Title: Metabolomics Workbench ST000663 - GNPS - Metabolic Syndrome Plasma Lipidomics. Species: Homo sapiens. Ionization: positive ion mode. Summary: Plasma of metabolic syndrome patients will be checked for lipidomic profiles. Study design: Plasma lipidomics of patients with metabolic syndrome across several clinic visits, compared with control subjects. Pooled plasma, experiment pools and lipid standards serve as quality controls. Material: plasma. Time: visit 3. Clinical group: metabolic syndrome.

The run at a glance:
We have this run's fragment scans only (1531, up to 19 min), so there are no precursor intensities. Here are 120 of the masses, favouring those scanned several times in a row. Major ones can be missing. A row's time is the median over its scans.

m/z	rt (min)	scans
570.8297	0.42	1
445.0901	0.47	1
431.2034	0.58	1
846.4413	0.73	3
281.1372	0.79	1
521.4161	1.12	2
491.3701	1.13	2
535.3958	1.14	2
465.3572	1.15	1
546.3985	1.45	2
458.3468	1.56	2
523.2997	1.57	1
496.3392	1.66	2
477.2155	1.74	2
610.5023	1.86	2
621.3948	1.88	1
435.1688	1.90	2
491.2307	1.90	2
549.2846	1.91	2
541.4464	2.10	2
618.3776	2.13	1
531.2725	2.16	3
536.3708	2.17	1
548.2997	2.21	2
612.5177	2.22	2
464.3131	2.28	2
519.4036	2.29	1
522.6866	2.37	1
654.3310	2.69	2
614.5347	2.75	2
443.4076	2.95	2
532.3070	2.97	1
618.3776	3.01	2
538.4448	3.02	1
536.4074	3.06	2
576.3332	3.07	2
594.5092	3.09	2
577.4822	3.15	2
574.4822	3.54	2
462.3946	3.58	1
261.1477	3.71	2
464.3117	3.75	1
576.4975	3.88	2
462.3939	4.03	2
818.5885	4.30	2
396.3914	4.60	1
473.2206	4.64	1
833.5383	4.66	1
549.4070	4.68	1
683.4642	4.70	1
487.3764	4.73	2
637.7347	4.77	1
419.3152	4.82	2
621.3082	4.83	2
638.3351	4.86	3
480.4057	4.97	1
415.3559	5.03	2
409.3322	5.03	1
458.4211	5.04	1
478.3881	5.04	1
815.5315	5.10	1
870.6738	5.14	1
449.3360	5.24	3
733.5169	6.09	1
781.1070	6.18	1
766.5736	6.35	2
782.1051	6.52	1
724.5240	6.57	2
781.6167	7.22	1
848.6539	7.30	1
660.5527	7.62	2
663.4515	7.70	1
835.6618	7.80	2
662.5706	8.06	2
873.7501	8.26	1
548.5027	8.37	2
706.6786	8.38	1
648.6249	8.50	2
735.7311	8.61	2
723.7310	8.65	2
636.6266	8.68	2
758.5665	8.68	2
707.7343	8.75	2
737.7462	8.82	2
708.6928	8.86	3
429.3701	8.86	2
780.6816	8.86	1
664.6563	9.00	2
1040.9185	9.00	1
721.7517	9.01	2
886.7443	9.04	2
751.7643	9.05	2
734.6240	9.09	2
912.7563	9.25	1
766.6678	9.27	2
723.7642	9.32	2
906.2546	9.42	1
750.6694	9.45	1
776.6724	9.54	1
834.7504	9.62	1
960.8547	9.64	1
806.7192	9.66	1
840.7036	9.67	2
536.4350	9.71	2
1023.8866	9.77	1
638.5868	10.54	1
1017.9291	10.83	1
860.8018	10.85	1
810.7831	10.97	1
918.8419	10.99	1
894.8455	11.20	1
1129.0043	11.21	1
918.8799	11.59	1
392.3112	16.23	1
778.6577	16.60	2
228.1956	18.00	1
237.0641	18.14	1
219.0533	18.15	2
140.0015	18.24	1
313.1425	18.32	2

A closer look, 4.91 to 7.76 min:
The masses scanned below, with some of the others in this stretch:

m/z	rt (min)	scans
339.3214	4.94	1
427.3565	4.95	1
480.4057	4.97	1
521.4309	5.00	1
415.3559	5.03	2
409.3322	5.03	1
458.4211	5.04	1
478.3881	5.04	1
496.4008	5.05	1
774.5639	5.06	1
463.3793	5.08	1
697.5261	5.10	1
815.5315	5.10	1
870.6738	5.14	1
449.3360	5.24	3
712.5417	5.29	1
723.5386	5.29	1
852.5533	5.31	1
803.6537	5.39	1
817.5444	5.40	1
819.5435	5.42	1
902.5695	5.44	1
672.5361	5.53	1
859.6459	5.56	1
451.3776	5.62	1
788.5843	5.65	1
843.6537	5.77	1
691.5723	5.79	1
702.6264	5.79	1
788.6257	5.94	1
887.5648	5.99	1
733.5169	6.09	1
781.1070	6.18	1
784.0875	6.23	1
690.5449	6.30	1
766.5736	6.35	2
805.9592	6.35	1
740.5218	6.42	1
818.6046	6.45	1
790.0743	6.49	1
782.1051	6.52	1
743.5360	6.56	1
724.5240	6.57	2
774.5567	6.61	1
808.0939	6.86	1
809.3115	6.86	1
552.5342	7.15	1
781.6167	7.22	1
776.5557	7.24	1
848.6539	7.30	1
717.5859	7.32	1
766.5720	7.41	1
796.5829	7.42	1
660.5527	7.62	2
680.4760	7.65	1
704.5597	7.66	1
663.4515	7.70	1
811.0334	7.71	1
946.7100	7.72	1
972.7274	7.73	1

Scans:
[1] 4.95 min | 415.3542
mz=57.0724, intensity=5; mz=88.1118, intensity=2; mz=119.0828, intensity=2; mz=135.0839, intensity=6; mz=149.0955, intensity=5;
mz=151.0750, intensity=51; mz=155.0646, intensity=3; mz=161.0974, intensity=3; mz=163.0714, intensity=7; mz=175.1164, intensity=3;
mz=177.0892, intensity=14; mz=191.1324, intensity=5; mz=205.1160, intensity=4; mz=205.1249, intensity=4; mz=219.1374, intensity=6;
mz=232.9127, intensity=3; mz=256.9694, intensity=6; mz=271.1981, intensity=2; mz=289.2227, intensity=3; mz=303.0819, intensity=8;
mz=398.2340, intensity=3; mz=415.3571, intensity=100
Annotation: Best ion formula, uncertain: C28H47O2+.
Structure candidates for C28H46O2 [M+H]+, most likely first: CC(C)=CCCC(C)CCCC(C)CCCC1(C)CCc2cc(O)c(C)c(C)c2O1: 11% | CC(C)=CCCC(C)CCCC(C)CCCC1(C)CCc2c(C)c(O)cc(C)c2O1: 8% | CC(=CCCC(C)CCCC1(C)CCc2cc(O)c(C)c(C)c2O1)CCCC(C)C: 8% | CC(=CCCC(C)CCCC1(C)CCc2c(C)c(O)cc(C)c2O1)CCCC(C)C: 8% | CC(=CCCC1(C)CCc2cc(O)c(C)c(C)c2O1)CCCC(C)CCCC(C)C: 6% | other: 59%
Peak formulas, by exact mass: m/z 149.0955 C10H13O+ | m/z 151.0750 C9H11O2+ | m/z 161.0974 C11H13O+ | m/z 219.1374 C14H19O2+ | m/z 415.3571 C28H47O2+ precursor

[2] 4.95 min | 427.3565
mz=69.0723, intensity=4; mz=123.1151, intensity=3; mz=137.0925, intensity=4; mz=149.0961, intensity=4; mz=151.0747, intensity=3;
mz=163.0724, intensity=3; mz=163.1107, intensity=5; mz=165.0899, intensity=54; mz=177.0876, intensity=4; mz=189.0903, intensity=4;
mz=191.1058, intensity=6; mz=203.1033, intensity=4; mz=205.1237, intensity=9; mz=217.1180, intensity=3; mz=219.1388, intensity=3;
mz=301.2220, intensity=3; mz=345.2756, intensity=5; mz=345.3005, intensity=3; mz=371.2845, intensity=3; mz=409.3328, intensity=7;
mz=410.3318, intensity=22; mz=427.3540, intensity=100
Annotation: Likely formula C29H46O2 ([M+H]+, ion C29H47O2+). This scan alone may not settle the call.
Structure candidates for C29H46O2 [M+H]+, most likely first: CC(C)=CCCC(C)=CCCC(C)CCCC1(C)CCc2c(C)c(O)c(C)c(C)c2O1: 33% | Cc1c(C)c2c(c(C)c1O)CCC(C)(CCCC(C)CC=CC(C)C=CCC(C)C)O2: 14% | C=CC(C(C)CCC=C(C)CCCC(C)C)C1(C)CCc2c(C)c(O)c(C)c(C)c2O1: 6% | other: 47%
Peak formulas, by exact mass: m/z 149.0961 C10H13O+ | m/z 151.0747 C9H11O2+ | m/z 163.1107 C11H15O+ | m/z 165.0899 C10H13O2+ | m/z 189.0903 C12H13O2+ | m/z 191.1058 C12H15O2+ | m/z 205.1237 C13H17O2+ | m/z 219.1388 C14H19O2+ | m/z 427.3540 C29H47O2+ precursor

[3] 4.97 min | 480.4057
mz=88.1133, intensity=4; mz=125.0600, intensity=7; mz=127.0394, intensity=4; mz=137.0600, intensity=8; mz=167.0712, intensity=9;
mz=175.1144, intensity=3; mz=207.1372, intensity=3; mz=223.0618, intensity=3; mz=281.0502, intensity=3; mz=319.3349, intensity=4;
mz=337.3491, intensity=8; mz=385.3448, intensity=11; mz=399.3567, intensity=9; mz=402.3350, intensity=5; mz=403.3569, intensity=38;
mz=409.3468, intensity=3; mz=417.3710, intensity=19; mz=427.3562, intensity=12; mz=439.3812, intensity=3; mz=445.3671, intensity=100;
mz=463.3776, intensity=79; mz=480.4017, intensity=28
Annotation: Likely formula C29H50O4 ([M+NH4]+, ion C29H54NO4+).
Structure candidates for C29H50O4 [M+NH4]+, most likely first: Alpha-Tocospiro A, CC(=O)C1(O)C(C)=C(C)C(=O)C12CCC(C)(CCCC(C)CCCC(C)CCCC(C)C)O2: 11% | CC(=O)C12OC(C)(CCCC(C)CCCC(C)CCCC(C)C)CCC1(O)C(=O)C(C)=C2C: 7% | other: 82%
Peak formulas, by exact mass: m/z 125.0600 C7H9O2+ | m/z 137.0600 C8H9O2+ | m/z 167.0712 C9H11O3+ | m/z 337.3491 C23H45O+ | m/z 385.3448 C27H45O+ | m/z 402.3350 C26H44NO2+ | m/z 403.3569 C27H47O2+ | m/z 417.3710 C28H49O2+ | m/z 427.3562 C29H47O2+ | m/z 445.3671 C29H49O3+ | m/z 463.3776 C29H51O4+ | m/z 480.4017 C29H54NO4+ precursor

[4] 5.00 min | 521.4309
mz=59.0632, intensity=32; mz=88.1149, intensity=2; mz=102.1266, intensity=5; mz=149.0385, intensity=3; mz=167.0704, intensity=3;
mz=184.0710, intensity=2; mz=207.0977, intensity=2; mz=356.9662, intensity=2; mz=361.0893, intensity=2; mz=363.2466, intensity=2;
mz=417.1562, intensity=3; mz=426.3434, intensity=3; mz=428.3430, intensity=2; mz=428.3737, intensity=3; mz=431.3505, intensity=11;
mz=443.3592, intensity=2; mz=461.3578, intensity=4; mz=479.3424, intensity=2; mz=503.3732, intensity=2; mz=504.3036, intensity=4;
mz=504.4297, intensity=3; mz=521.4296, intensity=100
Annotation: Composition C31H57N2O4+; not identified further. Another ion of the same compound would help confirm this.

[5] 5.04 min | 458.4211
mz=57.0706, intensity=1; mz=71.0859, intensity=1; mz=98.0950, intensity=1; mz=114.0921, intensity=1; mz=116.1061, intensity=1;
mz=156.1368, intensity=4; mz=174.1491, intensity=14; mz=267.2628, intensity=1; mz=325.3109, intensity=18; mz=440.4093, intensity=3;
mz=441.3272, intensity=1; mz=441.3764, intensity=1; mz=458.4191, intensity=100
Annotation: Likely formula C27H55NO4 ([M+H]+, ion C27H56NO4+). Likely class: Fatty Acyls.
Structure candidates for C27H55NO4 [M+H]+, most likely first: CCCCCCCCCCCCCCCCCC(=O)OC(C)CN(CC(C)O)CC(C)O (in silico): 10% | other: 90%
Peak formulas, by exact mass: m/z 174.1491 C9H20NO2+ | m/z 325.3109 C21H41O2+ | m/z 440.4093 C27H54NO3+ | m/z 458.4191 C27H56NO4+ precursor

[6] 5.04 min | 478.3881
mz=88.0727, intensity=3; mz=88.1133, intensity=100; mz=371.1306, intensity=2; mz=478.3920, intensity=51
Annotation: Best ion formula, uncertain: C29H52NO4+.
Peak formulas, by exact mass: m/z 88.1133 C5H14N+ | m/z 478.3920 C29H52NO4+ precursor

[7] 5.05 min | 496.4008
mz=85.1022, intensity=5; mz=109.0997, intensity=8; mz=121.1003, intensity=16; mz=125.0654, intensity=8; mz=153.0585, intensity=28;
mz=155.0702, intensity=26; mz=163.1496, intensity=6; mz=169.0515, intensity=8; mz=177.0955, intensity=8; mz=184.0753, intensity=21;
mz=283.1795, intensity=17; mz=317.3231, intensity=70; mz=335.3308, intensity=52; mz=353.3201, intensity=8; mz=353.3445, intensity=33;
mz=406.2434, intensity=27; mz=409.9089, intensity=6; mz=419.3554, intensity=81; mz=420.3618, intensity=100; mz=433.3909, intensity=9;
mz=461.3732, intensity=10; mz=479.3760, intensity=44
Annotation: Best ion formula, uncertain: C29H54NO5+. This scan alone may not settle the call.
Peak formulas, by exact mass: m/z 85.1022 C6H13+ | m/z 121.1003 C9H13+ | m/z 153.0585 C11H7N+• | m/z 155.0702 C8H11O3+ | m/z 184.0753 C12H10NO+ | m/z 283.1795 C15H25NO4+• | m/z 317.3231 C23H41+ | m/z 335.3308 C23H43O+ | m/z 353.3201 C26H41+ | m/z 353.3445 C23H45O2+ | m/z 419.3554 C27H47O3+ | m/z 420.3618 C27H48O3+• | m/z 479.3760 C29H51O5+

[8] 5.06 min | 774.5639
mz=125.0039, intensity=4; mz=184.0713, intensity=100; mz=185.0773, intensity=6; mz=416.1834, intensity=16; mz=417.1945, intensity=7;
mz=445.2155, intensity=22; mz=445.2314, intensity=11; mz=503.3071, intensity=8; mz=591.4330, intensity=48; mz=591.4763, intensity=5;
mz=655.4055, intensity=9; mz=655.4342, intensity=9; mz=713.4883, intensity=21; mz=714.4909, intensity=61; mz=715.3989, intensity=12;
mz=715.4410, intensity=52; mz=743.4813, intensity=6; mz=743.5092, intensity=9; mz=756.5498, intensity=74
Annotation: Best ion formula, uncertain: C42H81NO9P+.

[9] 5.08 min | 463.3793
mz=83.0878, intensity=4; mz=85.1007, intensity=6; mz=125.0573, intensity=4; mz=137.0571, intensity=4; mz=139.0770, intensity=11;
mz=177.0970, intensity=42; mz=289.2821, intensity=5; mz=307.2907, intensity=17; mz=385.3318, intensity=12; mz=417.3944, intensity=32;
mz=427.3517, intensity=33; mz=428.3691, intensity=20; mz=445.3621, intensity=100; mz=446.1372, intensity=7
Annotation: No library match. Formula: undetermined. Mass differences fit C6H6 to 385.3318. Fragments with one fitting formula: 85.1007 C6H13+.

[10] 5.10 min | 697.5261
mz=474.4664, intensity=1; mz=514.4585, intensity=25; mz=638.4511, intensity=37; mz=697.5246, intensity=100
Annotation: [M+Na]+ of SM 32:1;O2, C37H75N2O6P.
Peak formulas, by exact mass: m/z 638.4511 C34H66NNaO6P+ | m/z 697.5246 C37H75N2NaO6P+ precursor

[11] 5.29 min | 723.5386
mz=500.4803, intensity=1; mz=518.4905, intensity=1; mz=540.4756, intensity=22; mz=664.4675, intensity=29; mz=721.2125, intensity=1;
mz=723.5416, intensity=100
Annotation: A weak lead: SM 34:2;O2, C39H77N2O6P, [M+Na]+.
Peak formulas, by exact mass: m/z 664.4675 C36H68NNaO6P+ | m/z 723.5416 C39H77N2NaO6P+ precursor

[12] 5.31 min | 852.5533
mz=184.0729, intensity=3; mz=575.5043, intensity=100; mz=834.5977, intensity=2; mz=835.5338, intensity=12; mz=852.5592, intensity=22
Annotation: Likely formula C43H79O13P ([M+NH4]+, ion C43H83NO13P+). Likely class: Glycerophospholipids.
Peak formulas, by exact mass: m/z 575.5043 C37H67O4+ | m/z 835.5338 C43H80O13P+ | m/z 852.5592 C43H83NO13P+ precursor

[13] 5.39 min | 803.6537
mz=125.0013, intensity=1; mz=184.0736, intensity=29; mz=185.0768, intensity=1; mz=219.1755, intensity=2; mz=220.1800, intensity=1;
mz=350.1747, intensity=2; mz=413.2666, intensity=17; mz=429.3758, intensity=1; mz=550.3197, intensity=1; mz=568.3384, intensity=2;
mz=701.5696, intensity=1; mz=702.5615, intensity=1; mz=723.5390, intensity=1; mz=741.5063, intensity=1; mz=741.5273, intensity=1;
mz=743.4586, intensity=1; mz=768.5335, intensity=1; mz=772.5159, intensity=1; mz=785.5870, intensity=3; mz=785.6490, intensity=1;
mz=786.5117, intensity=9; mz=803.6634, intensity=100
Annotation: Best ion formula, uncertain: C45H92N2O7P+.
Peak formulas, by exact mass: m/z 184.0736 C5H15NO4P+ | m/z 219.1755 C15H23O+ | m/z 785.6490 C45H90N2O6P+ | m/z 803.6634 C45H92N2O7P+ precursor

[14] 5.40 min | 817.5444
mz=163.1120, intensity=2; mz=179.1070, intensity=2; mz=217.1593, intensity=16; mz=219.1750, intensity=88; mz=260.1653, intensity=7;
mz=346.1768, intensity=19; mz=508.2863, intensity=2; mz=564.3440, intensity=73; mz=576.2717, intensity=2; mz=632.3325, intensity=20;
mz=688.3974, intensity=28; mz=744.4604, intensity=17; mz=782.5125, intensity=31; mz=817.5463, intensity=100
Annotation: Likely formula C48H69N3O7 ([M+NH4]+, ion C48H73N4O7+). Likely class: Benzene and substituted derivatives.
Structure candidates for C48H69N3O7 [M+NH4]+, most likely first: CC(C)(C)c1cc(Cn2c(=O)n(Cc3cc(C(C)(C)C)c(O)c(C(C)(C)C)c3)c(=O)n(C(O)c3cc(C(C)(C)C)c(O)c(C(C)(C)C)c3)c2=O)cc(C(C)(C)C)c1O (in silico): 12% | CC(C)(C)c1cc(Cn2c(=O)n(Cc3cc(C(C)(C)C)c(O)c(C(C)(C)C)c3)c(=O)n(Cc3cc(C(C)(C)C)c(O)c(C(C)(C)CO)c3)c2=O)cc(C(C)(C)C)c1O (in silico): 4% | other: 84%
Peak formulas, by exact mass: m/z 217.1593 C15H21O+ | m/z 219.1750 C15H23O+ | m/z 260.1653 C16H22NO2+ | m/z 346.1768 C18H24N3O4+ | m/z 564.3440 C33H46N3O5+ | m/z 632.3325 C36H46N3O7+ | m/z 688.3974 C40H54N3O7+ | m/z 744.4604 C44H62N3O7+ | m/z 782.5125 C48H68N3O6+ | m/z 817.5463 C48H73N4O7+ precursor

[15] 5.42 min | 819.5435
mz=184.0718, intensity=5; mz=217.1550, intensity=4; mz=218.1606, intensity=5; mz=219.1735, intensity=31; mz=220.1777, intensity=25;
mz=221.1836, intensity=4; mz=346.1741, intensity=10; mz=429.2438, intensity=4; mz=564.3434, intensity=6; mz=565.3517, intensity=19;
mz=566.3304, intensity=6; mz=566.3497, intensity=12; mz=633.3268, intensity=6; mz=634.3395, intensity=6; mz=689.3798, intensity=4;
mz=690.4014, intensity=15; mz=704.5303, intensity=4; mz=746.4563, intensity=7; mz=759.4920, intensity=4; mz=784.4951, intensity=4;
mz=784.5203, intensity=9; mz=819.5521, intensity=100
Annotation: Best ion formula, uncertain: C48H73N4O7+. The selected precursor is its M+2 isotope peak.

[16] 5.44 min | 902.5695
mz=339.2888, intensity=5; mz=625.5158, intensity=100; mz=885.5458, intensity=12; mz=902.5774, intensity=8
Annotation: Likely formula C47H81O13P ([M+NH4]+, ion C47H85NO13P+). Likely class: Glycerophospholipids.
Peak formulas, by exact mass: m/z 339.2888 C21H39O3+ | m/z 885.5458 C47H82O13P+ | m/z 902.5774 C47H85NO13P+ precursor

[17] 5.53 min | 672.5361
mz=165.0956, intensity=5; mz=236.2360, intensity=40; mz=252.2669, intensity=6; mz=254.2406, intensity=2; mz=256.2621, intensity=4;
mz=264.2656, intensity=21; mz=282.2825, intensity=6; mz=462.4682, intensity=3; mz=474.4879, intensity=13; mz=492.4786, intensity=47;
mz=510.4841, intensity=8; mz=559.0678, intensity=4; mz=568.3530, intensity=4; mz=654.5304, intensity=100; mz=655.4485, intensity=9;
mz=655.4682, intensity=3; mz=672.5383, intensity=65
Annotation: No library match. Formula: undetermined. Mass differences fit H2O to 654.5304, C6H12O6 to 492.4786.

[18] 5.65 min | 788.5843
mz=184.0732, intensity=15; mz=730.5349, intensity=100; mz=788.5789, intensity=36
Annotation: Best ion formula, uncertain: C42H83N3O8P+.
Structure candidates for C42H82N3O8P [M+H]+, most likely first: CCCCCCCCCCCCCCCC(=O)OCC(COP(=O)([O-])OCC[N+](C)(C)C)OC(=O)CCCCCCCCCCCCC1(CCCC)N=N1: 14% | CCCCCCCCCCCCCCCCCC(=O)OCC(COP(=O)([O-])OCC[N+](C)(C)C)OC(=O)CCCCCCCCCCC1(CCCC)N=N1: 5% | CCCCCCCCCCCCCCCCCC(=O)OCC(COP(=O)([O-])OCC[N+](C)(C)C)OC(=O)CCCCC1(CCCCCCCCCC)N=N1: 3% | other: 78%
Peak formulas, by exact mass: m/z 730.5349 C40H77NO8P+

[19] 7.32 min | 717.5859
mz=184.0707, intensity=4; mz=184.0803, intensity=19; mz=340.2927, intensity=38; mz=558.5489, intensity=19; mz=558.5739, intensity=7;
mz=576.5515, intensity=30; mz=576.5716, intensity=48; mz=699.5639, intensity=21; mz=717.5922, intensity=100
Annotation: Best ion formula, uncertain: C40H82N2O6P+. Likely class: Organic phosphoric acids and derivatives.
Peak formulas, by exact mass: m/z 576.5716 C38H74NO2+ | m/z 717.5922 C40H82N2O6P+ precursor

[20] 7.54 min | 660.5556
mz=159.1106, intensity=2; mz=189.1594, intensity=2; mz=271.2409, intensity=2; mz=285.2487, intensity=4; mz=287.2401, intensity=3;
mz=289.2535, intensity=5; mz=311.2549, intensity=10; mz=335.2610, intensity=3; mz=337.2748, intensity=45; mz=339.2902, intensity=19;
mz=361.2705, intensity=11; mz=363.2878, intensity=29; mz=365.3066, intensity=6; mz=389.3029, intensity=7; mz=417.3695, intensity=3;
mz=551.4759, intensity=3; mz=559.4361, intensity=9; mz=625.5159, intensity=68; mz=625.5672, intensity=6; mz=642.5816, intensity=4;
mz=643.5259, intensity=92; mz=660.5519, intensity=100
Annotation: Likely formula C41H70O5 ([M+NH4]+, ion C41H74NO5+). Likely class: Glycerolipids.
Peak formulas, by exact mass: m/z 289.2535 C20H33O+ | m/z 337.2748 C21H37O3+ | m/z 339.2902 C21H39O3+ | m/z 363.2878 C23H39O3+ | m/z 365.3066 C23H41O3+ | m/z 389.3029 C25H41O3+ | m/z 559.4361 C35H59O5+ | m/z 625.5159 C41H69O4+ | m/z 643.5259 C41H71O5+ | m/z 660.5519 C41H74NO5+ precursor

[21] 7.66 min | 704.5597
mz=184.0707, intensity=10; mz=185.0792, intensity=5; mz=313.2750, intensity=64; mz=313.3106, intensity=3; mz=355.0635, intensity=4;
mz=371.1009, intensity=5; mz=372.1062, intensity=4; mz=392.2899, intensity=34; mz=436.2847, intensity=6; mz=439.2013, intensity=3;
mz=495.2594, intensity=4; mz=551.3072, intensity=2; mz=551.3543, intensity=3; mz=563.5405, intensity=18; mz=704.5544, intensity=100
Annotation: Composition C39H79NO7P+; not identified further. Likely class: Glycerophospholipids.
Peak formulas, by exact mass: m/z 313.2750 C19H37O3+ | m/z 392.2899 C20H43NO4P+ | m/z 436.2847 C21H43NO6P+ | m/z 563.5405 C37H71O3+ | m/z 704.5544 C39H79NO7P+ precursor

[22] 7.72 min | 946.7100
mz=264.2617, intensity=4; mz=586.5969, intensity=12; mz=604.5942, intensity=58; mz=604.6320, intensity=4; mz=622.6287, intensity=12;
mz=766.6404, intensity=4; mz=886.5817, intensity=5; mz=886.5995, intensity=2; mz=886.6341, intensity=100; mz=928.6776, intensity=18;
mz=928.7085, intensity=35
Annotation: Likely formula C52H99NO13 ([M+H]+, ion C52H100NO13+). Likely class: Sphingolipids.
Peak formulas, by exact mass: m/z 586.5969 C40H76NO+ | m/z 886.6341 C49H90O13+• | m/z 928.7085 C52H98NO12+

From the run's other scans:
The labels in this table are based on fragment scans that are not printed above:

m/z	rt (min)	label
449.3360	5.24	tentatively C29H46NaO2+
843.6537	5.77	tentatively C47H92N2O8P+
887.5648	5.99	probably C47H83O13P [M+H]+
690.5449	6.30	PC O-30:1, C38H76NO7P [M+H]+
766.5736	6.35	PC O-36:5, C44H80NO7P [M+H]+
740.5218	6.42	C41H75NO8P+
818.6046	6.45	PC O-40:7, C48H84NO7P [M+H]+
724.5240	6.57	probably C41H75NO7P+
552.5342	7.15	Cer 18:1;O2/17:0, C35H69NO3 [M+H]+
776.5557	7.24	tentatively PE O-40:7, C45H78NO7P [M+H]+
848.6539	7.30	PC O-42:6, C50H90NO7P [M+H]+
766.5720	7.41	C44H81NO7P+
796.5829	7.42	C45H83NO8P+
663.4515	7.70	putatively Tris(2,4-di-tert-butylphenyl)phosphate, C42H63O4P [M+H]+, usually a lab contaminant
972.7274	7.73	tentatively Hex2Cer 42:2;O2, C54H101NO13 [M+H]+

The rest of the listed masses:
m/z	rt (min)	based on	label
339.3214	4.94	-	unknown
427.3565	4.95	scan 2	probably C29H46O2 [M+H]+
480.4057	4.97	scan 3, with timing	probably C29H50O4 [M+NH4]+, though it may just be [M+Na]+ of the molecule that gives 458.4211 (C27H55NO4)
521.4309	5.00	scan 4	probably C31H57N2O4+
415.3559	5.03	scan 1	tentatively C28H47O2+
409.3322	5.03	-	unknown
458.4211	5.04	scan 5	probably C27H55NO4 [M+H]+
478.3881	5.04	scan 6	tentatively C29H52NO4+
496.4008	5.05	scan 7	tentatively C29H54NO5+
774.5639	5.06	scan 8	tentatively C42H81NO9P+
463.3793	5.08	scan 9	unknown
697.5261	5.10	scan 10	SM 32:1;O2, C37H75N2O6P [M+Na]+
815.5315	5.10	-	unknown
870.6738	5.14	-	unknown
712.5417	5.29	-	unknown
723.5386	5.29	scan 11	tentatively SM 34:2;O2, C39H77N2O6P [M+Na]+
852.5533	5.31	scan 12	probably C43H79O13P [M+NH4]+
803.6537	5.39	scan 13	tentatively C45H92N2O7P+
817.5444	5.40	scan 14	probably C48H69N3O7 [M+NH4]+
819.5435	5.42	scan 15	perhaps an isotope peak of C48H73N4O7+
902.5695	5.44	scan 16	probably C47H81O13P [M+NH4]+
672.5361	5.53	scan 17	unknown
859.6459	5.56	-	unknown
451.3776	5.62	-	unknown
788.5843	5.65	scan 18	tentatively C42H83N3O8P+
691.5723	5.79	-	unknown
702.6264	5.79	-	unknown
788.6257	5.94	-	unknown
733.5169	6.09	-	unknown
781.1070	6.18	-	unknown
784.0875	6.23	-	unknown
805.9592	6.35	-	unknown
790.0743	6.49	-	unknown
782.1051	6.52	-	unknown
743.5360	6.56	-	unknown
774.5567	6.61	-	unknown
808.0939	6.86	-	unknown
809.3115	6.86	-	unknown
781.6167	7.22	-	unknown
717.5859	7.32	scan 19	tentatively C40H82N2O6P+
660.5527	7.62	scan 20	probably C41H70O5 [M+NH4]+
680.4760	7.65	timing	probably [M+NH4]+ of the molecule that gives 663.4515 (putatively Tris(2,4-di-tert-butylphenyl)phosphate), usually a lab contaminant
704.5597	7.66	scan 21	C39H79NO7P+
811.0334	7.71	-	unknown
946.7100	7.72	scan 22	probably C52H99NO13 [M+H]+

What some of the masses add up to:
- At 7.70 min, 2 masses probably come from one molecule, putatively Tris(2,4-di-tert-butylphenyl)phosphate (C42H63O4P), usually a lab contaminant: 663.4515 [M+H]+ and 680.4760 [M+NH4]+.